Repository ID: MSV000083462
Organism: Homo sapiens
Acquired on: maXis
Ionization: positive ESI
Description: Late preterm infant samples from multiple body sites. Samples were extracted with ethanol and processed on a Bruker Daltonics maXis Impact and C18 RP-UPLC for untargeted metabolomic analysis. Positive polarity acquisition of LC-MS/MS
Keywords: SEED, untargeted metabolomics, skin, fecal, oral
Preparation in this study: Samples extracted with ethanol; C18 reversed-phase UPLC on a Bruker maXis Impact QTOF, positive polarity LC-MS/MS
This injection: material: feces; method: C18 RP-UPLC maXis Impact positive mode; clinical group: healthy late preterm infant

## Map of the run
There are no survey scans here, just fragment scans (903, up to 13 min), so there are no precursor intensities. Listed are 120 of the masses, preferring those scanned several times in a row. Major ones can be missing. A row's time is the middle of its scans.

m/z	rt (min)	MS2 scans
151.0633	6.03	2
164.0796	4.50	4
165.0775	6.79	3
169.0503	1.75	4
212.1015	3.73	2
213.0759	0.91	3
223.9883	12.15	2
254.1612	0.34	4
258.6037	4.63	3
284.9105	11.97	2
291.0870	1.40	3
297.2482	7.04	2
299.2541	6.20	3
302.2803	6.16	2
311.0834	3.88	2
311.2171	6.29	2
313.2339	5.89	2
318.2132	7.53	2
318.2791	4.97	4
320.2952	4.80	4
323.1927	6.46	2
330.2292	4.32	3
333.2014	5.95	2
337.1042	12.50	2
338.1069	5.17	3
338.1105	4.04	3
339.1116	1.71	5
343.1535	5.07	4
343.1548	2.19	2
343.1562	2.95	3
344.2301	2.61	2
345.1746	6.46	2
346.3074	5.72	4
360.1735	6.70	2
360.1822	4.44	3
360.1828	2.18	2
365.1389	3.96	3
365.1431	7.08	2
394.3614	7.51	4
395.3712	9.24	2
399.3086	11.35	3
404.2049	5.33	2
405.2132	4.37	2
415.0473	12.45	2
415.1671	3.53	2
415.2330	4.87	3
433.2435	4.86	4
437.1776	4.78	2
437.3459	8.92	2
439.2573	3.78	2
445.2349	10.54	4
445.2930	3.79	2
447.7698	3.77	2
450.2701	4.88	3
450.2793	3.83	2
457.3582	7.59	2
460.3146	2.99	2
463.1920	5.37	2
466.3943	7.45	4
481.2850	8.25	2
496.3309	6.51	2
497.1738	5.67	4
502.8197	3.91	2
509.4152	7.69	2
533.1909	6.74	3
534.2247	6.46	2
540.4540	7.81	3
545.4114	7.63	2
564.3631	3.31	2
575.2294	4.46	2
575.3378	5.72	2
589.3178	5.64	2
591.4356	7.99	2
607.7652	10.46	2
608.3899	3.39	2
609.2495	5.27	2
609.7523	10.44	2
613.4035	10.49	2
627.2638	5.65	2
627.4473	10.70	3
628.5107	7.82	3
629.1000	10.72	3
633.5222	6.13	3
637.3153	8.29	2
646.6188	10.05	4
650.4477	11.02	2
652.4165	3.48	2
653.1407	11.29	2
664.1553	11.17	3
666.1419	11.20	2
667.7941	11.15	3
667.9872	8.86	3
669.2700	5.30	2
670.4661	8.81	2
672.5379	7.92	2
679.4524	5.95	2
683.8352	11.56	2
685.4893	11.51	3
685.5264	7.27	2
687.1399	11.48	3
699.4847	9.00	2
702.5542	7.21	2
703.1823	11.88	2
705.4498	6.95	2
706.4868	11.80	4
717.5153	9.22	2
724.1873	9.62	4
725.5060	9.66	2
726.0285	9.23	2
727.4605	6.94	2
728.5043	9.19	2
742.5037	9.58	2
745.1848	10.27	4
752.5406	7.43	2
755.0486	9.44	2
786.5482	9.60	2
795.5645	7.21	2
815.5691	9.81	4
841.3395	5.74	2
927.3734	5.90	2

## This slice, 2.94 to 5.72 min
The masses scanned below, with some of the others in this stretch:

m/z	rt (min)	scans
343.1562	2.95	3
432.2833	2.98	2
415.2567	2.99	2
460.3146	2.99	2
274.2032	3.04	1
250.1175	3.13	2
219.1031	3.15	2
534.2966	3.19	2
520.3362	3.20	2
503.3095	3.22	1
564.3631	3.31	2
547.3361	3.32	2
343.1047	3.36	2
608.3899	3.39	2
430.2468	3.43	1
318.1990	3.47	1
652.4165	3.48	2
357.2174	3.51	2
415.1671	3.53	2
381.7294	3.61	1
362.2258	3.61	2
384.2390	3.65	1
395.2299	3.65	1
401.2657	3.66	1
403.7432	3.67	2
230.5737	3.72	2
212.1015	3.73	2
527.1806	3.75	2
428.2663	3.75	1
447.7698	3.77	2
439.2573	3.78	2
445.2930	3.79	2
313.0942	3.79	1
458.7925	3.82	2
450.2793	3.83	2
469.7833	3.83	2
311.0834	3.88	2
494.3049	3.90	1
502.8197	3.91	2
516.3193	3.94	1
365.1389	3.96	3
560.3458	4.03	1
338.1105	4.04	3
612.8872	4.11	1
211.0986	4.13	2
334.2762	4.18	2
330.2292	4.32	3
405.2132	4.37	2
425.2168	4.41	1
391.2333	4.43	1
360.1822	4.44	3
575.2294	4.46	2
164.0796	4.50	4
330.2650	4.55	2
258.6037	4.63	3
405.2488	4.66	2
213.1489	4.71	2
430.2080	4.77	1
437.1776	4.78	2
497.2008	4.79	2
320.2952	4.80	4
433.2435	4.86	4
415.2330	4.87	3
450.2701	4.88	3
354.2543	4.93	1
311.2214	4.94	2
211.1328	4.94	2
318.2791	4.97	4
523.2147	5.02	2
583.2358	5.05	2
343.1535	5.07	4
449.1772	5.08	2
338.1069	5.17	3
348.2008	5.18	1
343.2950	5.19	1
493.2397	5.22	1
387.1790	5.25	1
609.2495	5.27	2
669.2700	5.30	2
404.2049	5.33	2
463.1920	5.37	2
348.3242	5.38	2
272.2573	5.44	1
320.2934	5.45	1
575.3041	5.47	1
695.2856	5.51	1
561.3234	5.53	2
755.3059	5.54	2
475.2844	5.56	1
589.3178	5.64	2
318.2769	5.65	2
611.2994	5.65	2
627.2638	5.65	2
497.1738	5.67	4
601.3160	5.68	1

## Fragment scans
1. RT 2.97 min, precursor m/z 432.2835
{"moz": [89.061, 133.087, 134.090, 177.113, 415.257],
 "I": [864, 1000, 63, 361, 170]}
Likely Nonaethylene glycol, OCCOCCOCCOCCOCCOCCOCCOCCOCCO (C18H38O10, [M+NH4]+). Confidence 0.88. Likely class: Organooxygen compounds.
Structure candidates for C18H38O10 [M+NH4]+, most likely first:
Nonaethylene glycol, OCCOCCOCCOCCOCCOCCOCCOCCOCCO: 88%
none of these: 12%
Assigned peaks:
m/z 89.061 C4H9O2+
m/z 133.087 C6H13O3+
m/z 177.113 C8H17O4+
m/z 415.257 C18H39O10+ loss of NH3

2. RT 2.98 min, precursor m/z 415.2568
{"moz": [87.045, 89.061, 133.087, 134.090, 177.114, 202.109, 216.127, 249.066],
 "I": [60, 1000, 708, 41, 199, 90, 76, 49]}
Elutes with scan 1, and the two masses fit one molecule, C18H38O10, as [M+NH4]+ there and [M+H]+ here. That would make the ion C18H39O10+.
Assigned peaks:
m/z 87.045 C4H7O2+
m/z 89.061 C4H9O2+
m/z 133.087 C6H13O3+
m/z 177.114 C8H17O4+

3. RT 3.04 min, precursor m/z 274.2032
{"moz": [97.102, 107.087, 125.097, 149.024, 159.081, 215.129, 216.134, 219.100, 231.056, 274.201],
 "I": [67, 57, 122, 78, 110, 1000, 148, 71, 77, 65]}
C14H28NO4+; most likely C14H28NO4 as [M]+. No structure assigned. Confidence 0.92.
Structure candidates for C14H28NO4 [M]+, most likely first:
2-(8-carboxyoctanoyloxy)ethyl-trimethylazanium, C[N+](C)(C)CCOC(=O)CCCCCCCC(=O)O (in silico): 21%
none of these: 79%
Assigned peaks:
m/z 97.102 C7H13+
m/z 107.087 C8H11+
m/z 125.097 C8H13O+
m/z 215.129 C11H19O4+ loss of C3H9N
m/z 274.201 C14H28NO4+ precursor

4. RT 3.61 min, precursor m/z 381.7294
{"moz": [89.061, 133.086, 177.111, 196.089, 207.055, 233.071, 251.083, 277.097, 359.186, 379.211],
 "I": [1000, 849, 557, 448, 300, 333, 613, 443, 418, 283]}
By mass alone: 89.061 C4H9O2+. Commonly read as 89.061 (polyethylene glycol unit), though other structures fit.

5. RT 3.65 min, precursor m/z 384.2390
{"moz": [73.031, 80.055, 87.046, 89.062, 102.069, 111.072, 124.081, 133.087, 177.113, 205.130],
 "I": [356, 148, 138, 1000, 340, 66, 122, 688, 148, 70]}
By mass alone: 89.062 C4H9O2+, 87.046 C4H7O2+. Commonly read as 89.062 (polyethylene glycol unit), though other structures fit.

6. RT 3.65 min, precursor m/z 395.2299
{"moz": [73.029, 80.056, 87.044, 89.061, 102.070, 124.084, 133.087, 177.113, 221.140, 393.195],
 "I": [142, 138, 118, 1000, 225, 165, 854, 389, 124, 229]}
Reads as magnesium adduct ion (MgC18H33N3O5+). Confidence 0.52.

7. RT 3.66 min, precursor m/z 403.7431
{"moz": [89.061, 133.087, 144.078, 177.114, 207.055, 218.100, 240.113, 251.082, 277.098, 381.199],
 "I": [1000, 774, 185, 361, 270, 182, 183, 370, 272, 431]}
By mass alone: 89.061 C4H9O2+. Commonly read as 89.061 (polyethylene glycol unit), though other structures fit.

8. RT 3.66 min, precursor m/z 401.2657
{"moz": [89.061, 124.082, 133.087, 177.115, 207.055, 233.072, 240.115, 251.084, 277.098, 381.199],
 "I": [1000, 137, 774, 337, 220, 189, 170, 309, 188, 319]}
Tentative composition C25H37O4+. A better scan would help confirm this. Confidence 0.75.

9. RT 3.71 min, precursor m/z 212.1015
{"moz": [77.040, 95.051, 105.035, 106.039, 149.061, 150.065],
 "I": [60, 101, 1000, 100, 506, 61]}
Likely 2-(2-Hydroxyethoxy)ethyl benzoate, O=C(OCCOCCO)c1ccccc1 (C11H14O4, [M+H]+). Confidence 0.71. Likely class: Benzene and substituted derivatives. The selected precursor is its M+1 isotope peak.

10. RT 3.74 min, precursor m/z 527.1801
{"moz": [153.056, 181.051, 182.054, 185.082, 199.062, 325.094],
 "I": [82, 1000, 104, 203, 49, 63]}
Tentatively COc1cc(C(=O)OCC2OC(Oc3cc(OC)c(OC)c(OC)c3)C(O)C(O)C2O)cc(OC)c1O or a related isomer (C24H30O13, [M+H]+). Confidence 0.53. Likely class: Tannins.
Structure candidates for C24H30O13 [M+H]+, most likely first:
COc1cc(C(=O)OCC2OC(Oc3cc(OC)c(OC)c(OC)c3)C(O)C(O)C2O)cc(OC)c1O: 12%
COc1cc(OC)c(OC2OC(COC(=O)c3cc(OC)c(O)c(OC)c3)C(O)C(O)C2O)c(OC)c1 (in silico): 4%
none of these: 84%
Assigned peaks:
m/z 153.056 C8H9O3+
m/z 181.051 C9H9O4+
m/z 185.082 C9H13O4+
m/z 199.062 C9H11O5+
m/z 325.094 C15H17O8+

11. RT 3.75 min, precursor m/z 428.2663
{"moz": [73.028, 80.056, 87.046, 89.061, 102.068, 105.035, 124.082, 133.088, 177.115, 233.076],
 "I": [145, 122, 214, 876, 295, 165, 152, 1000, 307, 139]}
By mass alone: 89.061 C4H9O2+, 87.046 C4H7O2+, 73.028 C3H5O2+. Commonly read as 89.061 (polyethylene glycol unit), though other structures fit.

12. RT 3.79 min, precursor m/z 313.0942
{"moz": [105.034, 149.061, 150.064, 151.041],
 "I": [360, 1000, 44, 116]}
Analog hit: 2-Acetyl-5-hydroxy-3-methylphenyl beta-D-glucopyranoside | CC(=O)c1c(C)cc(O)cc1OC1OC(CO)C(O)C(O)C1O | [M+H]+ | delta -16.0313 | -CH4. That gives C14H16O8 ([M+H]+). The formula is firmer than the structure.
Assigned peaks:
m/z 105.034 C7H5O+
m/z 149.061 C9H9O2+
m/z 151.041 C8H7O3+

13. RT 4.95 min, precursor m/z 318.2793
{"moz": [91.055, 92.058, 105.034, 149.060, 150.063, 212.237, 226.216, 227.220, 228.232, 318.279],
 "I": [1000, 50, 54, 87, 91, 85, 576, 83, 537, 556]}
C21H36NO+; most likely C21H36NO as [M]+. No structure assigned. Confidence 0.92. Likely class: Benzene and substituted derivatives.
Structure candidates for C21H36NO [M]+, most likely first:
CC(=O)CCCCCCCCCC[N+](C)(C)Cc1ccccc1 (in silico): 20%
benzyl-dodecanoyl-dimethylazanium, CCCCCCCCCCCC(=O)[N+](C)(C)Cc1ccccc1: 3%
none of these: 77%
Assigned peaks:
m/z 91.055 C7H7+
m/z 105.034 C7H5O+
m/z 212.237 C14H30N+
m/z 226.216 C14H28NO+ loss of C7H8
m/z 228.232 C14H30NO+ loss of C7H6
m/z 318.279 C21H36NO+ precursor

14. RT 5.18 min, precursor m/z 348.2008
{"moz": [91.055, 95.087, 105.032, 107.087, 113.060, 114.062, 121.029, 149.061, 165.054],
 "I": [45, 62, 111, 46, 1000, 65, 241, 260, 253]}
Likely Tetraethylene glycol dimethacrylate, C=C(C)C(=O)OCCOCCOCCOCCOC(=O)C(=C)C (C16H26O7, [M+NH4]+). Confidence 0.76.
Structure candidates for C16H26O7 [M+NH4]+, most likely first:
Tetraethylene glycol dimethacrylate, C=C(C)C(=O)OCCOCCOCCOCCOC(=O)C(=C)C: 76%
none of these: 24%
Assigned peaks:
m/z 91.055 C7H7+
m/z 95.087 C7H11+
m/z 107.087 C8H11+
m/z 113.060 C6H9O2+
m/z 121.029 C7H5O2+
m/z 149.061 C9H9O2+
m/z 165.054 C9H9O3+

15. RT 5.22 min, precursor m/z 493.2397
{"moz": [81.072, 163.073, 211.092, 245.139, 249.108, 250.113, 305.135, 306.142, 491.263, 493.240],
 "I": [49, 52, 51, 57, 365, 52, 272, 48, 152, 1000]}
C24H38NaO9+; most likely C24H38O9 as [M+Na]+. No structure assigned. A better scan would help confirm this. Confidence 0.79.
Assigned peaks:
m/z 81.072 C6H9+
m/z 163.073 C8H12NaO2+
m/z 249.108 C12H18NaO4+
m/z 305.135 C15H22NaO5+
m/z 493.240 C24H38NaO9+ precursor

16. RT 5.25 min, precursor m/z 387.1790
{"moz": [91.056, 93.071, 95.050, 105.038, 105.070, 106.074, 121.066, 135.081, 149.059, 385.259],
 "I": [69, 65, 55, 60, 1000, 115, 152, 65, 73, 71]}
C22H27O6+; most likely C22H26O6 as [M+H]+. No structure assigned. Confidence 0.88.
Structure candidates for C22H26O6 [M+H]+, most likely first:
Cc1ccc(C2OC3COC(c4ccc(C)cc4)OC3C(C(O)CO)O2)cc1: 51%
Cc1ccc(C2OCC(C3OC(c4ccc(C)cc4)OC3C(O)CO)O2)cc1: 5%
Cc1ccc(C2OCC(C(O)C(O)C3COC(c4ccc(C)cc4)O3)O2)cc1: 4%
none of these: 40%
Assigned peaks:
m/z 91.056 C7H7+
m/z 93.071 C7H9+
m/z 95.050 C6H7O+
m/z 105.070 C8H9+
m/z 121.066 C8H9O+
m/z 135.081 C9H11O+
m/z 149.059 C9H9O2+

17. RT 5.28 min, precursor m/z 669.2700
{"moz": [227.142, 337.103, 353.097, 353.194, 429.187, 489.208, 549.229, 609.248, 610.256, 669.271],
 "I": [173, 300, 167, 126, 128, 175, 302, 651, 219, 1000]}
Tentative composition C30H46NaO15+. Confidence 0.69.
Assigned peaks:
m/z 429.187 C22H30NaO7+
m/z 489.208 C24H34NaO9+
m/z 609.248 C28H42NaO13+ loss of C2H4O2
m/z 669.271 C30H46NaO15+ precursor

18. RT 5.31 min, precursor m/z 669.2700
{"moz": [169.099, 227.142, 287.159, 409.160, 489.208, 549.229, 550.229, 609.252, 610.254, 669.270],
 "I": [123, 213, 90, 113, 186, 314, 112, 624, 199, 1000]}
Tentative composition C30H46NaO15+. A better scan would help confirm this. Confidence 0.70.
Assigned peaks:
m/z 409.160 C13H29O14+
m/z 489.208 C24H34NaO9+
m/z 609.252 C28H42NaO13+ loss of C2H4O2
m/z 669.270 C30H46NaO15+ precursor

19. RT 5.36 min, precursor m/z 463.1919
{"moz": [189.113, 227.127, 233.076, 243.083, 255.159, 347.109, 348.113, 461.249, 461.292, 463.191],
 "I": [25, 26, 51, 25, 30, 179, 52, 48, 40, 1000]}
Tentative composition C22H32NaO9+. A better scan would help confirm this. Confidence 0.75.
Assigned peaks:
m/z 189.113 C9H17O4+
m/z 347.109 C16H20NaO7+
m/z 463.191 C22H32NaO9+ precursor

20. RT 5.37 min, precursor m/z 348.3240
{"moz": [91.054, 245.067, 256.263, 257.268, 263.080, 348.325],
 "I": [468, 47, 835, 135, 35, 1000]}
C23H42NO+; most likely C23H42NO as [M]+. No structure assigned. Confidence 0.81. Likely class: Benzene and substituted derivatives. A better scan would help confirm this.
Structure candidates for C23H42NO [M]+, most likely first:
CCCCCCCCCCCCC(O)C[N+](C)(C)Cc1ccccc1 (in silico): 14%
none of these: 86%
Assigned peaks:
m/z 91.054 C7H7+
m/z 256.263 C16H34NO+ loss of C7H8
m/z 348.325 C23H42NO+ precursor

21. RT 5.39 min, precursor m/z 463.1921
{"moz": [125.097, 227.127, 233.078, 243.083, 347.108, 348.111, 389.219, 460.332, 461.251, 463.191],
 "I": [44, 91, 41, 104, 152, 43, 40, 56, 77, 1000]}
Tentative composition C22H32NaO9+. A better scan would help confirm this. Confidence 0.76.
Assigned peaks:
m/z 125.097 C8H13O+
m/z 233.078 C11H14NaO4+
m/z 347.108 C16H20NaO7+
m/z 463.191 C22H32NaO9+ precursor

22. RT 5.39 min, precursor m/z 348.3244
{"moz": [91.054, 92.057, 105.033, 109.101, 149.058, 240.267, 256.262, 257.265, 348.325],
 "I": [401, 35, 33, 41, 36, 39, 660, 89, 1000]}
C23H42NO+; most likely C23H42NO as [M]+. No structure assigned. Confidence 0.86. Likely class: Benzene and substituted derivatives.
Structure candidates for C23H42NO [M]+, most likely first:
CCCCCCCCCCCCC(O)C[N+](C)(C)Cc1ccccc1 (in silico): 16%
none of these: 84%
Assigned peaks:
m/z 91.054 C7H7+
m/z 105.033 C7H5O+
m/z 109.101 C8H13+
m/z 240.267 C16H34N+
m/z 256.262 C16H34NO+ loss of C7H8
m/z 348.325 C23H42NO+ precursor

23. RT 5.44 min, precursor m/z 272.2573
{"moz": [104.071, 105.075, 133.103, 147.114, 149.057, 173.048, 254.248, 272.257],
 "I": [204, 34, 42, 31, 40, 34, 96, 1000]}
Tentative composition C16H34NO2+. Confidence 0.69.
Structure candidates for C16H33NO2 [M+H]+, most likely first:
2-(Dodecyldimethylammonio)acetate, CCCCCCCCCCCC[N+](C)(C)CC(=O)[O-]: 31%
none of these: 69%
Assigned peaks:
m/z 104.071 C4H10NO2+
m/z 133.103 C10H13+
m/z 254.248 C16H32NO+ loss of H2O
m/z 272.257 C16H34NO2+ precursor

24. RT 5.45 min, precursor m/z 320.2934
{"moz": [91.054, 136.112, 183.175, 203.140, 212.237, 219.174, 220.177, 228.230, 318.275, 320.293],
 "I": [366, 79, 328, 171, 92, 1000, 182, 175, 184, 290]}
Formula candidates: C21H38NO+, score 0.18.

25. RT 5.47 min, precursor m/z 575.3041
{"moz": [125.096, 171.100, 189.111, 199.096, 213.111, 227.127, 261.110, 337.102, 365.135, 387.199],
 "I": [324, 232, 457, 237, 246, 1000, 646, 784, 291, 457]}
Tentative composition C28H47O12+.
Assigned peaks:
m/z 125.096 C8H13O+
m/z 171.100 C9H15O3+
m/z 189.111 C9H17O4+
m/z 199.096 C10H15O4+
m/z 213.111 C11H17O4+
m/z 227.127 C12H19O4+
m/z 387.199 C19H31O8+

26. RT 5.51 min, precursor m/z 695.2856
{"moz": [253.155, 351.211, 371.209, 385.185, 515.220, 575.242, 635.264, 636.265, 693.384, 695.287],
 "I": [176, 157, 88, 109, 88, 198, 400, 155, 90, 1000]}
Tentative composition C32H48NaO15+. Confidence 0.58.
Assigned peaks:
m/z 253.155 C16H22NaO+
m/z 515.220 C24H35O12+
m/z 635.264 C30H44NaO13+ loss of C2H4O2
m/z 695.287 C32H48NaO15+ precursor

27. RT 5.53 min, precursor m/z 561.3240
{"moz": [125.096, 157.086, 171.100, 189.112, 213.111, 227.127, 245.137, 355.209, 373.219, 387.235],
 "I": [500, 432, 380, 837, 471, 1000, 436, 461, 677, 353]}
Tentative composition C28H49O11+.
Assigned peaks:
m/z 125.096 C8H13O+
m/z 157.086 C8H13O3+
m/z 189.112 C9H17O4+
m/z 213.111 C11H17O4+
m/z 227.127 C12H19O4+
m/z 245.137 C12H21O5+
m/z 355.209 C19H31O6+
m/z 387.235 C20H35O7+

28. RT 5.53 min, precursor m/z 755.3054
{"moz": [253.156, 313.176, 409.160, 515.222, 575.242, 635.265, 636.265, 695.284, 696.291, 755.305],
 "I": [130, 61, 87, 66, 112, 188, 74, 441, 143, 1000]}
Tentative composition C34H52NaO17+. Confidence 0.67.
Assigned peaks:
m/z 253.156 C16H22NaO+
m/z 313.176 C18H26NaO3+
m/z 515.222 C26H36NaO9+
m/z 575.242 C26H39O14+
m/z 695.284 C32H48NaO15+ loss of C2H4O2
m/z 755.305 C34H52NaO17+ precursor

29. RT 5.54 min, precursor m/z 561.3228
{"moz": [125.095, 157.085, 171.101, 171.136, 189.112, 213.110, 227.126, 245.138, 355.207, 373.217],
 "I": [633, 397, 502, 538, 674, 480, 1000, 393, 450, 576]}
Tentative composition C28H49O11+. A better scan would help confirm this. Confidence 0.73.
Assigned peaks:
m/z 125.095 C8H13O+
m/z 157.085 C8H13O3+
m/z 171.101 C9H15O3+
m/z 189.112 C9H17O4+
m/z 245.138 C12H21O5+

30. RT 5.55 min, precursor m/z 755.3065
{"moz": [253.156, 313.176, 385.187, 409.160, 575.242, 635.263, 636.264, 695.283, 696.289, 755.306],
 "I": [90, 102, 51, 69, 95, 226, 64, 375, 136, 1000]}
Precursor loses C2H4O2 to 695.283, C6H12O6 to 575.242.

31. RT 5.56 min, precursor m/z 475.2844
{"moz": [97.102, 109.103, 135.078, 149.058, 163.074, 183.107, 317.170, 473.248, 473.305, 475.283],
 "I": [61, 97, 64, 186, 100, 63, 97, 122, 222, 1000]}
By mass alone: 109.103 C8H13+, 97.102 C7H13+.

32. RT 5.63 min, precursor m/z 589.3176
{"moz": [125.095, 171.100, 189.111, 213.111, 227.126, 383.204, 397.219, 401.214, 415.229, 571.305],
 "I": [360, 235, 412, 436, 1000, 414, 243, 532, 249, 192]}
Tentative composition C29H49O12+. This ion alone may not settle the call.

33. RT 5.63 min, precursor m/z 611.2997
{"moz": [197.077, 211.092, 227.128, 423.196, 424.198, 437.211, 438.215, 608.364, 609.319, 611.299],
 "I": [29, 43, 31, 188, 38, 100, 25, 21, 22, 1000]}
Tentative composition C29H48NaO12+. A better scan would help confirm this.

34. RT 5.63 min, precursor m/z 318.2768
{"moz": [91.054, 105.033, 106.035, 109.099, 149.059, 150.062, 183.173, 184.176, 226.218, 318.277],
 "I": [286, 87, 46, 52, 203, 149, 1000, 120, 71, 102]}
C18H37O4+; most likely C18H36O4 as [M+H]+. No structure assigned. The selected precursor is its M+1 isotope peak. Confidence 0.81.

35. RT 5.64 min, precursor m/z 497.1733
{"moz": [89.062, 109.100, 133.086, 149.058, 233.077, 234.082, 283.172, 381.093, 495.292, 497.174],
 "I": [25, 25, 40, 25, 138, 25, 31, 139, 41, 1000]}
By mass alone: 89.062 C4H9O2+. Commonly read as 89.062 (polyethylene glycol unit), though other structures fit.

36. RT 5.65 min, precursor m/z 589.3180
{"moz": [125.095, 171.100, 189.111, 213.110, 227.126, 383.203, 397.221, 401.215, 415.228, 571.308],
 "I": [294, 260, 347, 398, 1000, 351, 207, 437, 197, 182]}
Tentative composition C29H49O12+. This ion alone may not settle the call.

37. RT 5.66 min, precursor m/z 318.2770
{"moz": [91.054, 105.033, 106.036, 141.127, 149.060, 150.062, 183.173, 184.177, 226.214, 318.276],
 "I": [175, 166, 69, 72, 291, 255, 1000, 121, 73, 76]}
Tentative composition C18H37O4+. The selected precursor is its M+1 isotope peak.

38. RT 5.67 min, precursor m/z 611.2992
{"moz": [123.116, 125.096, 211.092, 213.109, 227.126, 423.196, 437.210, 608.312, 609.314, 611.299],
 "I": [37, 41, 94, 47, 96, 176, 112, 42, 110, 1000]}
Tentative composition C29H48NaO12+.
Assigned peaks:
m/z 125.096 C8H13O+
m/z 213.109 C9H18NaO4+
m/z 423.196 C20H32NaO8+
m/z 611.299 C29H48NaO12+ precursor

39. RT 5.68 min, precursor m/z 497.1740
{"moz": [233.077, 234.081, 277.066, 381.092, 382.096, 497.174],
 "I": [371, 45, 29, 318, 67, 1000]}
Formula candidates: C29H25N2O6+, score 0.08.

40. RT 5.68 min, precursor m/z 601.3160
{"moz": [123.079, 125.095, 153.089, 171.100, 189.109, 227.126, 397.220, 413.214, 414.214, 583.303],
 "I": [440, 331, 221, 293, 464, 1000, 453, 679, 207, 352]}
C30H49O12+; most likely C30H48O12 as [M+H]+. No structure assigned. Confidence 0.71.
Assigned peaks:
m/z 123.079 C8H11O+
m/z 125.095 C8H13O+
m/z 171.100 C9H15O3+
m/z 227.126 C12H19O4+
m/z 397.220 C21H33O7+
m/z 413.214 C21H33O8+

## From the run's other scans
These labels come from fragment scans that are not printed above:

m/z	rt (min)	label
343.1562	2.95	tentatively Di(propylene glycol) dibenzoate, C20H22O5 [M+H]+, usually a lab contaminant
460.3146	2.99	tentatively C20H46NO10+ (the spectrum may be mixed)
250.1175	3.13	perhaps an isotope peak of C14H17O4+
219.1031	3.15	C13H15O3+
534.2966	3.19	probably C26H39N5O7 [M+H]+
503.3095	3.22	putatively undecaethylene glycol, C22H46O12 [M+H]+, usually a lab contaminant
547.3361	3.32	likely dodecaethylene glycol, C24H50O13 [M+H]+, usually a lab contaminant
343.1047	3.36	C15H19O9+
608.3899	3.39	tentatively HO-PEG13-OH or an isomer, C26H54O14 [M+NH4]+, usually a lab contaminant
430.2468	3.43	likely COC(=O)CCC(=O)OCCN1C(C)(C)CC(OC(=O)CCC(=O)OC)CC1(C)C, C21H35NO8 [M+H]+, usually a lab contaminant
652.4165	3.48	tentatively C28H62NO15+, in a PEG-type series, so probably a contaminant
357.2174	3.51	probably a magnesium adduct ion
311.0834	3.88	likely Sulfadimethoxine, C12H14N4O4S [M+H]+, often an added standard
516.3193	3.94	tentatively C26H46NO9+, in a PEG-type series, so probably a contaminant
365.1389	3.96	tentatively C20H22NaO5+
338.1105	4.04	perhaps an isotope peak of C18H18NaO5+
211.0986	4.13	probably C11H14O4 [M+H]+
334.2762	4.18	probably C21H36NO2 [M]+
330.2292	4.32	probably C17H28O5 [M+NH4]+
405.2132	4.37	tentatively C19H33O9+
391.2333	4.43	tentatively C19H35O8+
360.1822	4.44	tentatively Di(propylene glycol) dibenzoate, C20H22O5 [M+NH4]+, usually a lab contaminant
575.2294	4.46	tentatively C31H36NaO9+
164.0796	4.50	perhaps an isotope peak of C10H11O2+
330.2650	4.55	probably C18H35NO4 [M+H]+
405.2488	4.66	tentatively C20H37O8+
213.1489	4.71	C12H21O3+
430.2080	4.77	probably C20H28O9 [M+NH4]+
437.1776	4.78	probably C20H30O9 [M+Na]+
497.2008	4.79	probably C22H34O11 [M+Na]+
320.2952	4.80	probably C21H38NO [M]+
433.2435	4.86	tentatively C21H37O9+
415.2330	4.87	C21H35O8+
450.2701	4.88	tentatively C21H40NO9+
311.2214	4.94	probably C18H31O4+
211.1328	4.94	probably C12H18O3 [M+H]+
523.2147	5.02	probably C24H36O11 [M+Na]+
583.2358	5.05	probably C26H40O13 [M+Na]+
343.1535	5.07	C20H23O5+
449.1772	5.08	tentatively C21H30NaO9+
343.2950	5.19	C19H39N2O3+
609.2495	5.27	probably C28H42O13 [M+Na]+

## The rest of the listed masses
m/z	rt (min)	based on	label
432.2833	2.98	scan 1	likely Nonaethylene glycol, C18H38O10 [M+NH4]+, usually a lab contaminant
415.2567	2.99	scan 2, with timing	probably [M+H]+ of the molecule that gives 432.2833 (likely Nonaethylene glycol), usually a lab contaminant
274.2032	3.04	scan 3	probably C14H28NO4 [M]+
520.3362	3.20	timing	probably [M+NH4]+ of the molecule that gives 503.3095 (putatively undecaethylene glycol), usually a lab contaminant
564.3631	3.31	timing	probably [M+NH4]+ of the molecule that gives 547.3361 (likely dodecaethylene glycol), usually a lab contaminant
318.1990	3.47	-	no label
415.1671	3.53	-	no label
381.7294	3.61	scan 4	no label
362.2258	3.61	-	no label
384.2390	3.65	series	likely an ethoxylated polymer, one of a series with steps of C2H4O
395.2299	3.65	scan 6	probably a magnesium adduct ion
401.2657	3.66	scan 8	tentatively C25H37O4+
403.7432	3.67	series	likely an ethoxylated polymer, one of a series with steps of C2H4O
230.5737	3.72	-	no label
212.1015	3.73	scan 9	perhaps an isotope peak of C11H15O4+
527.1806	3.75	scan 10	tentatively COc1cc(C(=O)OCC2OC(Oc3cc(OC)c(OC)c(OC)c3)C(O)C(O)C2O)cc(OC)c1O or an isomer, C24H30O13 [M+H]+
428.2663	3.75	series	likely an ethoxylated polymer, one of a series with steps of C2H4O
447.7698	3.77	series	likely an ethoxylated polymer, one of a series with steps of C2H4O
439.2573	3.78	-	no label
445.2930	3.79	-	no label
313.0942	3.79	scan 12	probably C14H16O8 [M+H]+
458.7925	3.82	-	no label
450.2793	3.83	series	likely an ethoxylated polymer, one of a series with steps of C2H4O
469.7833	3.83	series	likely an ethoxylated polymer, one of a series with steps of C2H4O
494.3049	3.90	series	likely an ethoxylated polymer, one of a series with steps of C2H4O
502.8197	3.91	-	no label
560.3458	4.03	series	likely an ethoxylated polymer, one of a series with steps of C2H4O
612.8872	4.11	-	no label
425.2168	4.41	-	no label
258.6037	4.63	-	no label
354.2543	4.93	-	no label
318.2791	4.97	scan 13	probably C21H36NO [M]+
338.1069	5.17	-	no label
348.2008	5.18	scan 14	likely Tetraethylene glycol dimethacrylate, C16H26O7 [M+NH4]+, usually a lab contaminant
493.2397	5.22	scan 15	probably C24H38O9 [M+Na]+
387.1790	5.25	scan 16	probably C22H26O6 [M+H]+
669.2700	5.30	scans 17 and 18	tentatively C30H46NaO15+
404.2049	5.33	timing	probably [M+NH4]+ of the molecule that gives 387.1790 (C22H26O6)
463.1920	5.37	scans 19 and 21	tentatively C22H32NaO9+
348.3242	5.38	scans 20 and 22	probably C23H42NO [M]+
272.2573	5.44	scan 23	tentatively C16H34NO2+
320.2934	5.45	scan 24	no label
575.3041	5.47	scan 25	tentatively C28H47O12+
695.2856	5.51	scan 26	tentatively C32H48NaO15+
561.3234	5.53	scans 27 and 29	tentatively C28H49O11+
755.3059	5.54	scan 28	tentatively C34H52NaO17+
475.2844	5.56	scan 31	no label
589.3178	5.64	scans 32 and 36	tentatively C29H49O12+
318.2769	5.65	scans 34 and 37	perhaps an isotope peak of C18H37O4+
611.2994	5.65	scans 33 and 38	tentatively C29H48NaO12+
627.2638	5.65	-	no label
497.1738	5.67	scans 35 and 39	no label
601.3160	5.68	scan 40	probably C30H48O12 [M+H]+

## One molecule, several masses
- At 2.98 min, 2 masses probably come from one molecule, likely Nonaethylene glycol (C18H38O10), usually a lab contaminant: 432.2833 [M+NH4]+ and 415.2567 [M+H]+.
- At 3.22 min, 2 masses probably come from one molecule, putatively undecaethylene glycol (C22H46O12), usually a lab contaminant: 503.3095 [M+H]+ and 520.3362 [M+NH4]+.
- At 3.32 min, 2 masses probably come from one molecule, likely dodecaethylene glycol (C24H50O13), usually a lab contaminant: 547.3361 [M+H]+ and 564.3631 [M+NH4]+.
- At 5.25 min, 2 masses probably come from one molecule, C22H26O6: 387.1790 [M+H]+ and 404.2049 [M+NH4]+.